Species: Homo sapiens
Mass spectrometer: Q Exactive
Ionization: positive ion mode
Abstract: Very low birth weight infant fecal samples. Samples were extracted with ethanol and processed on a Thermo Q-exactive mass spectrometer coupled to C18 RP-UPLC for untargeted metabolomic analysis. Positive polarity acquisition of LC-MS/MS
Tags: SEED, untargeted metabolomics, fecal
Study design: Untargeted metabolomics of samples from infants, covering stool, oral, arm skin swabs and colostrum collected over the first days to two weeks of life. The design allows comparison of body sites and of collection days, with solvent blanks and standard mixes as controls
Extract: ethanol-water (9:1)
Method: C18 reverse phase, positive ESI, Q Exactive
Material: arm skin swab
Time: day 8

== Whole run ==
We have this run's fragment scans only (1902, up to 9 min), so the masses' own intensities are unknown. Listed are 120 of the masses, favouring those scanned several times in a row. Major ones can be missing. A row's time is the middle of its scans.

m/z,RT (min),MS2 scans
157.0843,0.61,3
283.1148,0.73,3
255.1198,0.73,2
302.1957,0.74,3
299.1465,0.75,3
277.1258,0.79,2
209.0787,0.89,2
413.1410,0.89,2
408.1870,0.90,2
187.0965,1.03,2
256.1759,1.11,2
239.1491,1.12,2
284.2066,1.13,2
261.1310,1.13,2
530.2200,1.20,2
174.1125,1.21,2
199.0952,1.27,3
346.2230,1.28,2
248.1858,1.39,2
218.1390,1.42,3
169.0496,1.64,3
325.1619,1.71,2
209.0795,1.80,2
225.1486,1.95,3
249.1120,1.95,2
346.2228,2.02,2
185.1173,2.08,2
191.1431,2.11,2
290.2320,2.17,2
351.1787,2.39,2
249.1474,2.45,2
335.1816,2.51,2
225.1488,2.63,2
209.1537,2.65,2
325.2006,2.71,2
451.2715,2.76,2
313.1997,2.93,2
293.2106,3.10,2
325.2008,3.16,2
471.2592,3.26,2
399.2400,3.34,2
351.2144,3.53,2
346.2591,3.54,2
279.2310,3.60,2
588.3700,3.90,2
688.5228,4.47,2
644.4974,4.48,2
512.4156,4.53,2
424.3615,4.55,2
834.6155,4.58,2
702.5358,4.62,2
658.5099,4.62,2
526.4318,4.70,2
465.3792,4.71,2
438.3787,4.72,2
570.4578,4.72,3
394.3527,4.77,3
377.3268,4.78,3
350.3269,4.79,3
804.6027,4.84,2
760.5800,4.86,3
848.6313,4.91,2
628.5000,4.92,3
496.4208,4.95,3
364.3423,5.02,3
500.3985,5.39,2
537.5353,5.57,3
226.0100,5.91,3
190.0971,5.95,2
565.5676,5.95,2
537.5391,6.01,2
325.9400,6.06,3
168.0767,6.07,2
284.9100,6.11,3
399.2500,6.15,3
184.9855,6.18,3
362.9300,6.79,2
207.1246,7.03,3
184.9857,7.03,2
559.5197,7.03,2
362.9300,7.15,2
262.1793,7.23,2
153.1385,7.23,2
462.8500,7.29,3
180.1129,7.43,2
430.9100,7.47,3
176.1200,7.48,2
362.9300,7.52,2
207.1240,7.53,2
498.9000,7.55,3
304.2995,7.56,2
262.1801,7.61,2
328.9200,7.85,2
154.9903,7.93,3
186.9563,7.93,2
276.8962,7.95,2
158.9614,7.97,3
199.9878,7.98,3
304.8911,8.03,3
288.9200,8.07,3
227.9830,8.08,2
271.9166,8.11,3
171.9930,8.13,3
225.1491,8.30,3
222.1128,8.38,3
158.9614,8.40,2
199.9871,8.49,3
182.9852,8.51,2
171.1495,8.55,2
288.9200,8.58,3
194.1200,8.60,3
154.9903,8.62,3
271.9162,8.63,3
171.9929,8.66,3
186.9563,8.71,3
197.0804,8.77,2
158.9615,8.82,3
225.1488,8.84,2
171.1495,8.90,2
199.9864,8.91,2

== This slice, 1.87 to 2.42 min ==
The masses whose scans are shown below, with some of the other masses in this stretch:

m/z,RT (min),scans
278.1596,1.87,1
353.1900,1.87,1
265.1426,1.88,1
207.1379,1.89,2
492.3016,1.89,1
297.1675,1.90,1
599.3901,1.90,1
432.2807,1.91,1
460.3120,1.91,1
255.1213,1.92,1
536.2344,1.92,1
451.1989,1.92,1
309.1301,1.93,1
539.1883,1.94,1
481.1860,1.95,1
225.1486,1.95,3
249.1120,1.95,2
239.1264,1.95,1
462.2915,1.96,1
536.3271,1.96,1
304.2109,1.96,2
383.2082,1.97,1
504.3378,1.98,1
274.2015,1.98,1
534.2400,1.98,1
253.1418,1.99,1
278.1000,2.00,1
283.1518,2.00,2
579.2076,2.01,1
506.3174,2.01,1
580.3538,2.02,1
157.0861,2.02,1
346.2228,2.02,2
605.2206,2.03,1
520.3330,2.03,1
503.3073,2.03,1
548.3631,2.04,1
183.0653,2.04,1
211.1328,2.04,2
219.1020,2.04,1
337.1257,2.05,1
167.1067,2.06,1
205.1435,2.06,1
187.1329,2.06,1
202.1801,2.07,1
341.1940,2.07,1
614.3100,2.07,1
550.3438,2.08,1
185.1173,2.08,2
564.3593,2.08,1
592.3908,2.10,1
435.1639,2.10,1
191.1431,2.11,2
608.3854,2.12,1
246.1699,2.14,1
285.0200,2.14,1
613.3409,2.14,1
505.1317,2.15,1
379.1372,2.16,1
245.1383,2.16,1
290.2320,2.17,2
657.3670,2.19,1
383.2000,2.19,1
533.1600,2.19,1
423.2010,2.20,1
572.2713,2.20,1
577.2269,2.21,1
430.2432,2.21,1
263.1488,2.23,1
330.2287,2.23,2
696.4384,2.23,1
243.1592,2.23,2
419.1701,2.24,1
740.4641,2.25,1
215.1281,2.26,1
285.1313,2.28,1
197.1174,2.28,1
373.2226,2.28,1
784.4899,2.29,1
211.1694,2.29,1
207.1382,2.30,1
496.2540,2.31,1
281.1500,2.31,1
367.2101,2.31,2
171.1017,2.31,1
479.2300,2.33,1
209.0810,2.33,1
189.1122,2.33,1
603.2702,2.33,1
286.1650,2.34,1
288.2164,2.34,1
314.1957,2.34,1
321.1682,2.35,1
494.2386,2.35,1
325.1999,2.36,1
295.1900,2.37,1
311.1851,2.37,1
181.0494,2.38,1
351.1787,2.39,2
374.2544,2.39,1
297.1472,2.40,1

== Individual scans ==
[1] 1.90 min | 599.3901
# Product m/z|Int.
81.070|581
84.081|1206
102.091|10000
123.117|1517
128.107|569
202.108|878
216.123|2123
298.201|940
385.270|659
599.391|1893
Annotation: Ranked ion formulas (unconfirmed): C31H55N2O9+, score 0.22. Small ions: 123.117 C9H15+, 102.091 C5H12NO+, 84.081 C5H10N+, 81.070 C6H9+.

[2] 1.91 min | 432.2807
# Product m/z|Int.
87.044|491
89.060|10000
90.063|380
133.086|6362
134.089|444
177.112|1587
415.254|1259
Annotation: [M+NH4]+ of C18H38O10, probably Nonaethylene glycol, OCCOCCOCCOCCOCCOCCOCCOCCOCCO. (p = 0.88). Likely class: Organooxygen compounds.
Possible structures for C18H38O10 [M+NH4]+ (probability): Nonaethylene glycol, OCCOCCOCCOCCOCCOCCOCCOCCOCCO, p=88%; not listed, p=12%

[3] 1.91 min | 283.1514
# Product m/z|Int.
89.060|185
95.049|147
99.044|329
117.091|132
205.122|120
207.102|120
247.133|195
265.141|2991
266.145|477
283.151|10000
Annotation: Fragment formulas: 265.141 C13H22NaO4+, 99.044 C5H7O2+, 89.060 C4H9O2+. Ion C13H24NaO5+, likely [M+Na]+ of C13H24O5; structure open. (p = 0.77)

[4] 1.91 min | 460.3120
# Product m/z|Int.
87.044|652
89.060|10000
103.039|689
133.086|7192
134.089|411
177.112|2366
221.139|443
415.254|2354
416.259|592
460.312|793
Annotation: Tentatively PEG-10EO, CCOCCOCCOCCOCCOCCOCCOCCOCCOCCO (C20H42O10, [M+NH4]+). (p = 0.55). Likely class: Organooxygen compounds.
Possible structures for C20H42O10 [M+NH4]+ (probability): PEG-10EO, CCOCCOCCOCCOCCOCCOCCOCCOCCOCCO, p=55%; not listed, p=45%

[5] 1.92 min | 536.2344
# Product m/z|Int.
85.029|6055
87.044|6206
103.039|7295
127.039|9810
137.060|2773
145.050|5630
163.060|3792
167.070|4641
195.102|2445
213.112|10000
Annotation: Ion C23H38NO13+, likely [M+NH4]+ of C23H34O13; structure open. (p = 0.85)

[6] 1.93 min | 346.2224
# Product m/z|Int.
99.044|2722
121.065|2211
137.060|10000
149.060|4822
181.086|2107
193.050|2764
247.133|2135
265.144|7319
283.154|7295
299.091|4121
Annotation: Fragments: 265.144 C15H21O4+, 137.060 C8H9O2+. Ion C17H32NO6+, likely [M+NH4]+ of C17H28O6; structure open. (p = 0.79)

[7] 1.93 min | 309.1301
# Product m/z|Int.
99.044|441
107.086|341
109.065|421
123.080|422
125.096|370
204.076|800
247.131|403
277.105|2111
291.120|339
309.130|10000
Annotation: Assigned product ions: 277.105 C13H18NaO5+, 99.044 C5H7O2+. Best ion formula, uncertain: C14H22NaO6+. (p = 0.57)

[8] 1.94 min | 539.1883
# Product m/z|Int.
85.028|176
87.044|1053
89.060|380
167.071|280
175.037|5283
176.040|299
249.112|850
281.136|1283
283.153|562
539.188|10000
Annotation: Best ion formula, uncertain: C27H32NaO10+. This ion alone may not settle the call. (p = 0.67)

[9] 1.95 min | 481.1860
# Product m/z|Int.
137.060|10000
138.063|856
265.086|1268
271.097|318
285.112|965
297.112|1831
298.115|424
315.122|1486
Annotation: Fragment formulas: 315.122 C18H19O5+, 297.112 C18H17O4+, 285.112 C17H17O4+, 265.086 C17H13O3+, 137.060 C8H9O2+. Best ion formula, uncertain: C27H29O8+. (p = 0.86)

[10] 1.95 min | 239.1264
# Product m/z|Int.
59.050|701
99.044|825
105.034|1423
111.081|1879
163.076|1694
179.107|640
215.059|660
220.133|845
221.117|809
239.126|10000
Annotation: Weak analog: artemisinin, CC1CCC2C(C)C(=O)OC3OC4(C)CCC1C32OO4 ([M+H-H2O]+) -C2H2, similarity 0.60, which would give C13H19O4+. Small ions: 111.081 C7H11O+, 99.044 C5H7O2+, 59.050 C3H7O+.

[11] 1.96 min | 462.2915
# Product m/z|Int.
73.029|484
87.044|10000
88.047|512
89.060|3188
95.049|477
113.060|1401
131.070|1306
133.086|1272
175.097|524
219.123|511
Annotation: Ion C19H44NO11+, likely [M+NH4]+ of C19H40O11; structure open. (p = 0.75).
Possible structures for C19H40O11 [M+NH4]+ (probability): COC(O)COCCOCCOCCOCCOCCOCCOCCOCCO, p=18%; OCCOCCOCCOCCOCCOCCOCCOCCOCCOCO, p=5%; not listed, p=77%

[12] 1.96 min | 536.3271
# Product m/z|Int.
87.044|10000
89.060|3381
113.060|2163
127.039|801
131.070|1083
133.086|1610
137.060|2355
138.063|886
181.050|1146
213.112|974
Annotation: Ion C22H50NO13+, likely [M+NH4]+ of C22H46O13; structure open. (p = 0.79)

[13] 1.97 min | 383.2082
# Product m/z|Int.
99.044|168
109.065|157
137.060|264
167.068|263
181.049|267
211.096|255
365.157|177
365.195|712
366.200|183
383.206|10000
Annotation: Small ions: 109.065 C7H9O+, 99.044 C5H7O2+.

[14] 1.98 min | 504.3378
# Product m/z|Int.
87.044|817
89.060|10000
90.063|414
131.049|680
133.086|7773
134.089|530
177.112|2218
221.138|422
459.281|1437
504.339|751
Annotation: Tentatively CCOCCOCCOCCOCCOCCOCCOCCOCCOCCOCCO (C22H46O11, [M+NH4]+). (p = 0.63). Likely class: Organooxygen compounds.
Possible structures for C22H46O11 [M+NH4]+ (probability): CCOCCOCCOCCOCCOCCOCCOCCOCCOCCOCCO, p=63%; OCCOCCOCCOCCOCCCCOCCOCCOCCOCCOCCO, p=3%; not listed, p=34%

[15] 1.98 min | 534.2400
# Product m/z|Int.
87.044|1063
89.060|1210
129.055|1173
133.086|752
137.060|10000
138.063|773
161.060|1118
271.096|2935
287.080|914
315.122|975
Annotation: Small ions: 89.060 C4H9O2+, 87.044 C4H7O2+.

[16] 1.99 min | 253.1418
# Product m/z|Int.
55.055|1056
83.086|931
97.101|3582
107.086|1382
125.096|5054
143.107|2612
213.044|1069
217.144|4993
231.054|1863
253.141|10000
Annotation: Best ion formula, uncertain: C12H22NaO4+. The call may need more than this one scan. (p = 0.55)

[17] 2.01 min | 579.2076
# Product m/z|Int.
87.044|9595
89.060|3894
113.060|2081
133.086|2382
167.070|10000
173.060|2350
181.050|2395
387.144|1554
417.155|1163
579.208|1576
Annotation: Assigned ions: 181.050 C9H9O4+, 167.070 C9H11O3+, 89.060 C4H9O2+, 87.044 C4H7O2+. Best ion formula, uncertain: C28H35O13+. (p = 0.58)

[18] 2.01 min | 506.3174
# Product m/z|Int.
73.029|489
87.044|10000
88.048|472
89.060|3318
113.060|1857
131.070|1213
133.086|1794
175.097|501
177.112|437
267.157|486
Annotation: Best ion formula, uncertain: C21H48NO12+. (p = 0.69). Likely class: Organooxygen compounds.
Possible structures for C21H44O12 [M+NH4]+ (probability): OCCOCCOCC(COCCOCCO)(COCCOCCO)COCCOCCO, p=10%; COC(O)COCCOCCOCCOCCOCCOCCOCCOCCOCCO, p=5%; not listed, p=85%

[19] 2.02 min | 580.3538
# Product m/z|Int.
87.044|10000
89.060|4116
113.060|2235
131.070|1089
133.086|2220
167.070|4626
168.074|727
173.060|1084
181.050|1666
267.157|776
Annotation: Best ion formula, uncertain: C24H54NO14+. (p = 0.59).
Possible structures for C24H50O14 [M+NH4]+ (probability): OCCOCCOCCOCCOCCOCCOOCCOCCOCCOCCOCCOCCO, p=20%; OCCOCCOCCOCCOCCOCCOCCOCCOCCOCCOCCOCCOO, p=5%; not listed, p=75%

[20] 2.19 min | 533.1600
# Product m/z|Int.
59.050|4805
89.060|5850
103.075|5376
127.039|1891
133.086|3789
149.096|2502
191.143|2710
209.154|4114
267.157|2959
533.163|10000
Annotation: Ion C24H30NaO12+, likely [M+Na]+ of C24H30O12; structure open. (p = 0.82) Likely class: Tannins. This ion alone may not settle the call.

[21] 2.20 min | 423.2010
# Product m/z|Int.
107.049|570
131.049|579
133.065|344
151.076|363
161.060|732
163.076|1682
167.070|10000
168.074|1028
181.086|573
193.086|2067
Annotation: Tentatively 5,5'-Dimethoxysecoisolariciresinol, COc1cc(CC(CO)C(CO)Cc2cc(OC)c(O)c(OC)c2)cc(OC)c1O (C22H30O8, [M+H]+). (p = 0.56). Likely class: Dibenzylbutane lignans.
Possible structures for C22H30O8 [M+H]+ (probability): 5,5'-Dimethoxysecoisolariciresinol, COc1cc(CC(CO)C(CO)Cc2cc(OC)c(O)c(OC)c2)cc(OC)c1O, p=56%; COc1cc(CC(O)C(O)CC(O)CCc2cc(OC)c(O)c(OC)c2)ccc1O, p=4%; not listed, p=40%

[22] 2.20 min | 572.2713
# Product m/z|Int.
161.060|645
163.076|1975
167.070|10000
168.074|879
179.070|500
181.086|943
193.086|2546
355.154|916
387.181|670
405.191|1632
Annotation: [M+NH4]+ of C27H38O12; a weak lead is Ssioriside, COc1cc(CC(CO)C(COC2OCC(O)C(O)C2O)Cc2cc(OC)c(O)c(OC)c2)cc(OC)c1O or something close to it. (p = 0.69) Likely class: Lignan glycosides.

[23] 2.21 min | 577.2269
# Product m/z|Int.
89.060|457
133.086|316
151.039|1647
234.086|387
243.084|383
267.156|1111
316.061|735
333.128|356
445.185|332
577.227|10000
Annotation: Comes out with scan 22, and together they fit one molecule, C27H38O12, as [M+NH4]+ there and [M+Na]+ here. Fragment formulas: 267.156 C13H24NaO4+, 243.084 C9H16NaO6+, 151.039 C8H7O3+, 133.086 C6H13O3+, 89.060 C4H9O2+. [M+Na]+ of C27H38O12; a weak lead is Ssioriside, COc1cc(CC(CO)C(COC2OCC(O)C(O)C2O)Cc2cc(OC)c(O)c(OC)c2)cc(OC)c1O or something close to it. (p = 0.50).
Possible structures for C27H38O12 [M+Na]+ (probability): Ssioriside, COc1cc(CC(CO)C(COC2OCC(O)C(O)C2O)Cc2cc(OC)c(O)c(OC)c2)cc(OC)c1O, p=41%; not listed, p=59%

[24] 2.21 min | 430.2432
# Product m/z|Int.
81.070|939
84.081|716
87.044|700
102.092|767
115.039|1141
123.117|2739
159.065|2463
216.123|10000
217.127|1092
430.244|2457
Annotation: [M+H]+ of C21H35NO8, probably COC(=O)CCC(=O)OCCN1C(C)(C)CC(OC(=O)CCC(=O)OC)CC1(C)C. (p = 0.78). Likely class: Carboxylic acids and derivatives.
Possible structures for C21H35NO8 [M+H]+ (probability): COC(=O)CCC(=O)OCCN1C(C)(C)CC(OC(=O)CCC(=O)OC)CC1(C)C, p=78%; not listed, p=22%

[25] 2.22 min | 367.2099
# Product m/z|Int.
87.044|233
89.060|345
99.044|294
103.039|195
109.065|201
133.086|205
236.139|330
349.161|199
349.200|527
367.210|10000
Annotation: Ion C18H32NaO6+, likely [M+Na]+ of C18H32O6; structure open. (p = 0.79)

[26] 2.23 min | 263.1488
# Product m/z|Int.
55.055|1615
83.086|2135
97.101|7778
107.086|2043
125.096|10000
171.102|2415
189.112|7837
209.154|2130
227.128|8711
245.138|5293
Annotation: C12H22O6, [M+H]+: MG 9:1;O2 or an isomer (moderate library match).

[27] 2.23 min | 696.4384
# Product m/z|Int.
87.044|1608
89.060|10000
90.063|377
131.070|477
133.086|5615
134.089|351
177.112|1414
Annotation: [M+NH4]+ of C30H62O16, probably HO-PEG15-OH, OCCOCCOCCOCCOCCOCCOCCOCCOCCOCCOCCOCCOCCOCCOCCO. (p = 0.89). Likely class: Organooxygen compounds.
Possible structures for C30H62O16 [M+NH4]+ (probability): HO-PEG15-OH, OCCOCCOCCOCCOCCOCCOCCOCCOCCOCCOCCOCCOCCOCCOCCO, p=89%; not listed, p=11%

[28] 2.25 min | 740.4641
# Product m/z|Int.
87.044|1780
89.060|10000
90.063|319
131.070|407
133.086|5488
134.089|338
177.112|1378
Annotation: [M+NH4]+ of C32H66O17, probably HO-PEG16-OH, OCCOCCOCCOCCOCCOCCOCCOCCOCCOCCOCCOCCOCCOCCOCCOCCO. (p = 0.84). Likely class: Organooxygen compounds.
Possible structures for C32H66O17 [M+NH4]+ (probability): HO-PEG16-OH, OCCOCCOCCOCCOCCOCCOCCOCCOCCOCCOCCOCCOCCOCCOCCOCCO, p=84%; not listed, p=16%

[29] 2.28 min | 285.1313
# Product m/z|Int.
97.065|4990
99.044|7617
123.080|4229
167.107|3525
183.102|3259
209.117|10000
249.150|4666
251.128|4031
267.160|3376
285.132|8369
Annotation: Appears at about the same time as scan 26, and together they fit one molecule, C12H22O6, as [M+H]+ there and [M+Na]+ here. Going by this scan only: Small ions: 97.065 C6H9O+.

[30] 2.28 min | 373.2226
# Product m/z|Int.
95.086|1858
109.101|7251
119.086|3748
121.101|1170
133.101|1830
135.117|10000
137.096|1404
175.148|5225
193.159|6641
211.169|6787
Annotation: Fragment formulas: 211.169 C13H23O2+, 193.159 C13H21O+, 175.148 C13H19+, 135.117 C10H15+, 119.086 C9H11+, 109.101 C8H13+. Ion C19H33O7+, likely [M+H]+ of C19H32O7; structure open. (p = 0.98). Likely class: Fatty Acyls.
Possible structures for C19H32O7 [M+H]+ (probability): CC1=CC(=O)CC(C)(C)C1CCC(C)OC1OC(CO)C(O)C(O)C1O, p=12%; not listed, p=88%

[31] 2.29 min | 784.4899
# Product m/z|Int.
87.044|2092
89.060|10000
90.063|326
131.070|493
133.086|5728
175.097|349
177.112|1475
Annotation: [M+NH4]+ of C34H70O18, probably HO-PEG17-OH, OCCOCCOCCOCCOCCOCCOCCOCCOCCOCCOCCOCCOCCOCCOCCOCCOCCO. (p = 0.87). Likely class: Organooxygen compounds.
Possible structures for C34H70O18 [M+NH4]+ (probability): HO-PEG17-OH, OCCOCCOCCOCCOCCOCCOCCOCCOCCOCCOCCOCCOCCOCCOCCOCCOCCO, p=87%; not listed, p=13%

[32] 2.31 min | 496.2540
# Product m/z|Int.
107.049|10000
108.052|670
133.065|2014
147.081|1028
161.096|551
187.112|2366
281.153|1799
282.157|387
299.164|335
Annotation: [M+NH4]+ of C25H34O9; a weak lead is OCC1OC(OC(CCc2ccc(O)cc2)CC(O)CCc2ccc(O)cc2)C(O)C(O)C1O or something close to it. (p = 0.52)

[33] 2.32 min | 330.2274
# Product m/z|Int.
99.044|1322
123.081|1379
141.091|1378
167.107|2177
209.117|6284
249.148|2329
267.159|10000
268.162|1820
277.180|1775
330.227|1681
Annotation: Fragments: 277.180 C17H25O3+, 267.159 C15H23O4+, 249.148 C15H21O3+, 167.107 C10H15O2+. Ion C17H32NO5+, likely [M+NH4]+ of C17H28O5; structure open. (p = 0.84).
Possible structures for C17H28O5 [M+NH4]+ (probability): Arteether, CCOC1OC2OC3(C)CCC4C(C)CCC(C1C)C24OO3, p=23%; not listed, p=77%

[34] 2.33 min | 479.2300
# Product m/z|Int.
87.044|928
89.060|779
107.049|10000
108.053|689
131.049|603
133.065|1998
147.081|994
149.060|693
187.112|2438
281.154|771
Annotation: [M+H]+ of C25H34O9; a weak lead is OCC1OC(OC(CCc2ccc(O)cc2)CC(O)CCc2ccc(O)cc2)C(O)C(O)C1O or something close to it. (p = 0.51).
Possible structures for C25H34O9 [M+H]+ (probability): OCC1OC(OC(CCc2ccc(O)cc2)CC(O)CCc2ccc(O)cc2)C(O)C(O)C1O, p=19%; not listed, p=81%

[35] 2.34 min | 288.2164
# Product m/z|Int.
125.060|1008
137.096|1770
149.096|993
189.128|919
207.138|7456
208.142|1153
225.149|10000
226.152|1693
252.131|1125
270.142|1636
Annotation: Fragment formulas: 225.149 C13H21O3+, 207.138 C13H19O2+, 189.128 C13H17O+, 149.096 C10H13O+, 137.096 C9H13O+, 125.060 C7H9O2+. Ion C15H30NO4+, likely [M+NH4]+ of C15H26O4; structure open. (p = 0.81)

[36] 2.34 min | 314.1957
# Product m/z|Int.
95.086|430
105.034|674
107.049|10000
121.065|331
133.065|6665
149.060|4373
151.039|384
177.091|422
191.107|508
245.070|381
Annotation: Fragments: 133.065 C9H9O+, 107.049 C7H7O+. Ion C16H28NO5+, likely [M+NH4]+ of C16H24O5; structure open. (p = 0.78)

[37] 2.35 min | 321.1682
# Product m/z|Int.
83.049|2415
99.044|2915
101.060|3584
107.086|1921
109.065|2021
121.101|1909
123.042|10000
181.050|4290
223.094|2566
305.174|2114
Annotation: Best ion formula, uncertain: C16H26NaO5+. This ion alone may not settle the call. (p = 0.68)

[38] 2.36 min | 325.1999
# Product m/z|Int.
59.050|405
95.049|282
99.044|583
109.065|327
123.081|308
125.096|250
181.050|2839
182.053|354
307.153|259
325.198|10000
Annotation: Ranked ion formulas (unconfirmed): C18H29O5+, score 0.81. Small ions: 125.096 C8H13O+, 109.065 C7H9O+, 95.049 C6H7O+, 59.050 C3H7O+.

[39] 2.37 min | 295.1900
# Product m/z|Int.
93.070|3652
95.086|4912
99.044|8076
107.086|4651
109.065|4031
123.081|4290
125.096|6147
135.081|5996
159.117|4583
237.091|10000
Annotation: Ion C17H27O4+, likely [M+H]+ of C17H26O4; structure open. (p = 0.82)

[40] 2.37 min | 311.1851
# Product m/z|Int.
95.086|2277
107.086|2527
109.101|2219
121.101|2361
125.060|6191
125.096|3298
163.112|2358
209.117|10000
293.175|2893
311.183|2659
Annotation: Best ion formula, uncertain: C17H27O5+. This scan alone may not settle the call. (p = 0.77)

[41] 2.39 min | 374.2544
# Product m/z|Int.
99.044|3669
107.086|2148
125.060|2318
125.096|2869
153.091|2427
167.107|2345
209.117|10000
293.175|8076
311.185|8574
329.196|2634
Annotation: Ion C19H36NO6+, likely [M+NH4]+ of C19H32O6; structure open. (p = 0.86)

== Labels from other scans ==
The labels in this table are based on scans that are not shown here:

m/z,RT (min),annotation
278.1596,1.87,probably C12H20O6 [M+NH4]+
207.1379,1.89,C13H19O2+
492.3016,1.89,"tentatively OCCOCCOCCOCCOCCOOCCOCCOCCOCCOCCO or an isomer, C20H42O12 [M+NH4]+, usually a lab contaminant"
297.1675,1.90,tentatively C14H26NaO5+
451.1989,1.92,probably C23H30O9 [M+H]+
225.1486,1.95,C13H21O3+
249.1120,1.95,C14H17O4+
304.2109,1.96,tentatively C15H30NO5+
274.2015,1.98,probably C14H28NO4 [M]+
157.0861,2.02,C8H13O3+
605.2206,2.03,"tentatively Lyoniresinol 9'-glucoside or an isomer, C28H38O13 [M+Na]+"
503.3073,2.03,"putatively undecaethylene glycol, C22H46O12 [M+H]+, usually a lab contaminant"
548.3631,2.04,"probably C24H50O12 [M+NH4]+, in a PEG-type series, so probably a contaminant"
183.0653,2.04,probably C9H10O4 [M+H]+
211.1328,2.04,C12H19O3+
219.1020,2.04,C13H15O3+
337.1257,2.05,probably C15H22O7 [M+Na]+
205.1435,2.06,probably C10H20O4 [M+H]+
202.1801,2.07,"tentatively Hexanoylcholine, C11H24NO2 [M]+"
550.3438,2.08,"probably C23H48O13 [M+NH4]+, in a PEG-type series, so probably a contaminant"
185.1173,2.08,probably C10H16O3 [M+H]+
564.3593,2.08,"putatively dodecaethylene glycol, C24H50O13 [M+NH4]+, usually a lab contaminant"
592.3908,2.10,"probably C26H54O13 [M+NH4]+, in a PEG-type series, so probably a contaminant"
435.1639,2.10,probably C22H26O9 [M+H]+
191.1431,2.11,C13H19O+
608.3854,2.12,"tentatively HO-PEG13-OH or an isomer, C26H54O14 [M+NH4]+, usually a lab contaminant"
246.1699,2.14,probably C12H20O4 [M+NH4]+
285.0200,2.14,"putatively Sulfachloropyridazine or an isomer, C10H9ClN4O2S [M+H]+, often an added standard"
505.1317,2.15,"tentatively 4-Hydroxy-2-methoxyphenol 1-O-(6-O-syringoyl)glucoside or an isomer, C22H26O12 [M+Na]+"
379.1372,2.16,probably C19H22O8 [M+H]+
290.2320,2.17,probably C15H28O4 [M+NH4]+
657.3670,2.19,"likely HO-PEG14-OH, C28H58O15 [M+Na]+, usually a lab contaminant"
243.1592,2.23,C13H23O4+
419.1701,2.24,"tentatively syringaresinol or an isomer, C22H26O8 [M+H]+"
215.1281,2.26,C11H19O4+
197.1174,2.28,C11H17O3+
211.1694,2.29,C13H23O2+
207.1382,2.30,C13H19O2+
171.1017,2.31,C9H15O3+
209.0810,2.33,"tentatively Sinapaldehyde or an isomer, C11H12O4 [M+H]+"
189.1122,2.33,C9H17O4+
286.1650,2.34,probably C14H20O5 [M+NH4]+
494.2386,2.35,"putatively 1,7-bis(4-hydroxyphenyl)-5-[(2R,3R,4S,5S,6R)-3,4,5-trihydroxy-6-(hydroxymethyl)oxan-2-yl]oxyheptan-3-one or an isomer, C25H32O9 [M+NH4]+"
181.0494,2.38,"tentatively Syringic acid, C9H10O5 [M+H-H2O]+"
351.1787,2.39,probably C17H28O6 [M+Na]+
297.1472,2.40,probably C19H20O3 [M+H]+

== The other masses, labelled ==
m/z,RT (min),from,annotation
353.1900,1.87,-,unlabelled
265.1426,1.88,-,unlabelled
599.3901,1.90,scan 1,unlabelled
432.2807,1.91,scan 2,"likely Nonaethylene glycol, C18H38O10 [M+NH4]+, usually a lab contaminant"
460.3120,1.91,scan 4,"tentatively PEG-10EO, C20H42O10 [M+NH4]+, usually a lab contaminant"
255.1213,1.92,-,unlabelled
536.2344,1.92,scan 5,probably C23H34O13 [M+NH4]+
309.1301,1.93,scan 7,tentatively C14H22NaO6+
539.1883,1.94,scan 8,tentatively C27H32NaO10+
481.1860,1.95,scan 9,tentatively C27H29O8+
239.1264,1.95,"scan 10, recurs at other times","unlabelled (perhaps background, or a peak's tail)"
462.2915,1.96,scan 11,"probably C19H40O11 [M+NH4]+, in a PEG-type series, so probably a contaminant"
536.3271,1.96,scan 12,"probably C22H46O13 [M+NH4]+, in a PEG-type series, so probably a contaminant"
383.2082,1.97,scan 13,unlabelled
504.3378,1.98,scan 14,"tentatively CCOCCOCCOCCOCCOCCOCCOCCOCCOCCOCCO, C22H46O11 [M+NH4]+, usually a lab contaminant"
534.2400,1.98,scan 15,unlabelled
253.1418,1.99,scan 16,tentatively C12H22NaO4+
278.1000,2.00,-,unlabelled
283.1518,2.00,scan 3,probably C13H24O5 [M+Na]+
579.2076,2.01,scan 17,tentatively C28H35O13+
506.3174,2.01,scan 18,"tentatively C21H48NO12+, in a PEG-type series, so probably a contaminant"
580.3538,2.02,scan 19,"tentatively C24H54NO14+, in a PEG-type series, so probably a contaminant"
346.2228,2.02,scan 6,probably C17H28O6 [M+NH4]+
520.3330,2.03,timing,"probably [M+NH4]+ of the molecule that gives 503.3073 (putatively undecaethylene glycol), usually a lab contaminant"
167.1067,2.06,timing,probably [M+H-H2O]+ of the molecule that gives 185.1173 (C10H16O3)
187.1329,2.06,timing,probably [M+H-H2O]+ of the molecule that gives 205.1435 (C10H20O4)
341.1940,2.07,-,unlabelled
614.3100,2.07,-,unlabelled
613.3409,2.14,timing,"probably [M+Na]+ of the molecule that gives 608.3854 (tentatively HO-PEG13-OH or an isomer), usually a lab contaminant"
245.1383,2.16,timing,probably [M+H-H2O]+ of the molecule that gives 263.1488 (tentatively MG 9:1;O2 or an isomer)
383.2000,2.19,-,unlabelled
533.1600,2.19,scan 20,probably C24H30O12 [M+Na]+
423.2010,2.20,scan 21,"tentatively 5,5'-Dimethoxysecoisolariciresinol, C22H30O8 [M+H]+"
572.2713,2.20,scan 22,"tentatively Ssioriside or an isomer, C27H38O12 [M+NH4]+"
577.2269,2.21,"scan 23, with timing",probably [M+Na]+ of the molecule that gives 572.2713 (tentatively Ssioriside or an isomer)
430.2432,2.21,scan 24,"likely COC(=O)CCC(=O)OCCN1C(C)(C)CC(OC(=O)CCC(=O)OC)CC1(C)C, C21H35NO8 [M+H]+, usually a lab contaminant"
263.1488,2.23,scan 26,"tentatively MG 9:1;O2 or an isomer, C12H22O6 [M+H]+"
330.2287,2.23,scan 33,probably C17H28O5 [M+NH4]+
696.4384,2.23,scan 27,"likely HO-PEG15-OH, C30H62O16 [M+NH4]+, usually a lab contaminant"
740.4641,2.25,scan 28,"likely HO-PEG16-OH, C32H66O17 [M+NH4]+, usually a lab contaminant"
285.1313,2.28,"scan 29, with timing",probably [M+Na]+ of the molecule that gives 263.1488 (tentatively MG 9:1;O2 or an isomer)
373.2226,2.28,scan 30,probably C19H32O7 [M+H]+
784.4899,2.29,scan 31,"likely HO-PEG17-OH, C34H70O18 [M+NH4]+, usually a lab contaminant"
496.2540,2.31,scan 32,"tentatively OCC1OC(OC(CCc2ccc(O)cc2)CC(O)CCc2ccc(O)cc2)C(O)C(O)C1O or an isomer, C25H34O9 [M+NH4]+"
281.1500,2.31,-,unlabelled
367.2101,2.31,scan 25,probably C18H32O6 [M+Na]+
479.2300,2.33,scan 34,"tentatively OCC1OC(OC(CCc2ccc(O)cc2)CC(O)CCc2ccc(O)cc2)C(O)C(O)C1O or an isomer, C25H34O9 [M+H]+"
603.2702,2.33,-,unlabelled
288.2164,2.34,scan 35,probably C15H26O4 [M+NH4]+
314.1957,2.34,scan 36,probably C16H24O5 [M+NH4]+
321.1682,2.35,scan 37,tentatively C16H26NaO5+
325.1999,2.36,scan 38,unlabelled
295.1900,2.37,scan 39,probably C17H26O4 [M+H]+
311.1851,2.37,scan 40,tentatively C17H27O5+
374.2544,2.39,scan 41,probably C19H32O6 [M+NH4]+

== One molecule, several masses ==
- At 2.03 min, 2 masses probably come from one molecule, putatively undecaethylene glycol (C22H46O12), usually a lab contaminant: 503.3073 [M+H]+ and 520.3330 [M+NH4]+.
- At 2.06 min, 2 masses probably come from one molecule, C10H20O4: 205.1435 [M+H]+ and 187.1329 [M+H-H2O]+.
- At 2.08 min, 2 masses probably come from one molecule, C10H16O3: 185.1173 [M+H]+ and 167.1067 [M+H-H2O]+.
- At 2.12 min, 2 masses probably come from one molecule, tentatively HO-PEG13-OH or an isomer (C26H54O14), usually a lab contaminant: 608.3854 [M+NH4]+ and 613.3409 [M+Na]+.
- At 2.20 min, 2 masses probably come from one molecule, tentatively Ssioriside or an isomer (C27H38O12): 572.2713 [M+NH4]+ and 577.2269 [M+Na]+.
- At 2.23 min, 3 masses probably come from one molecule, tentatively MG 9:1;O2 or an isomer (C12H22O6): 263.1488 [M+H]+, 285.1313 [M+Na]+ and 245.1383 [M+H-H2O]+.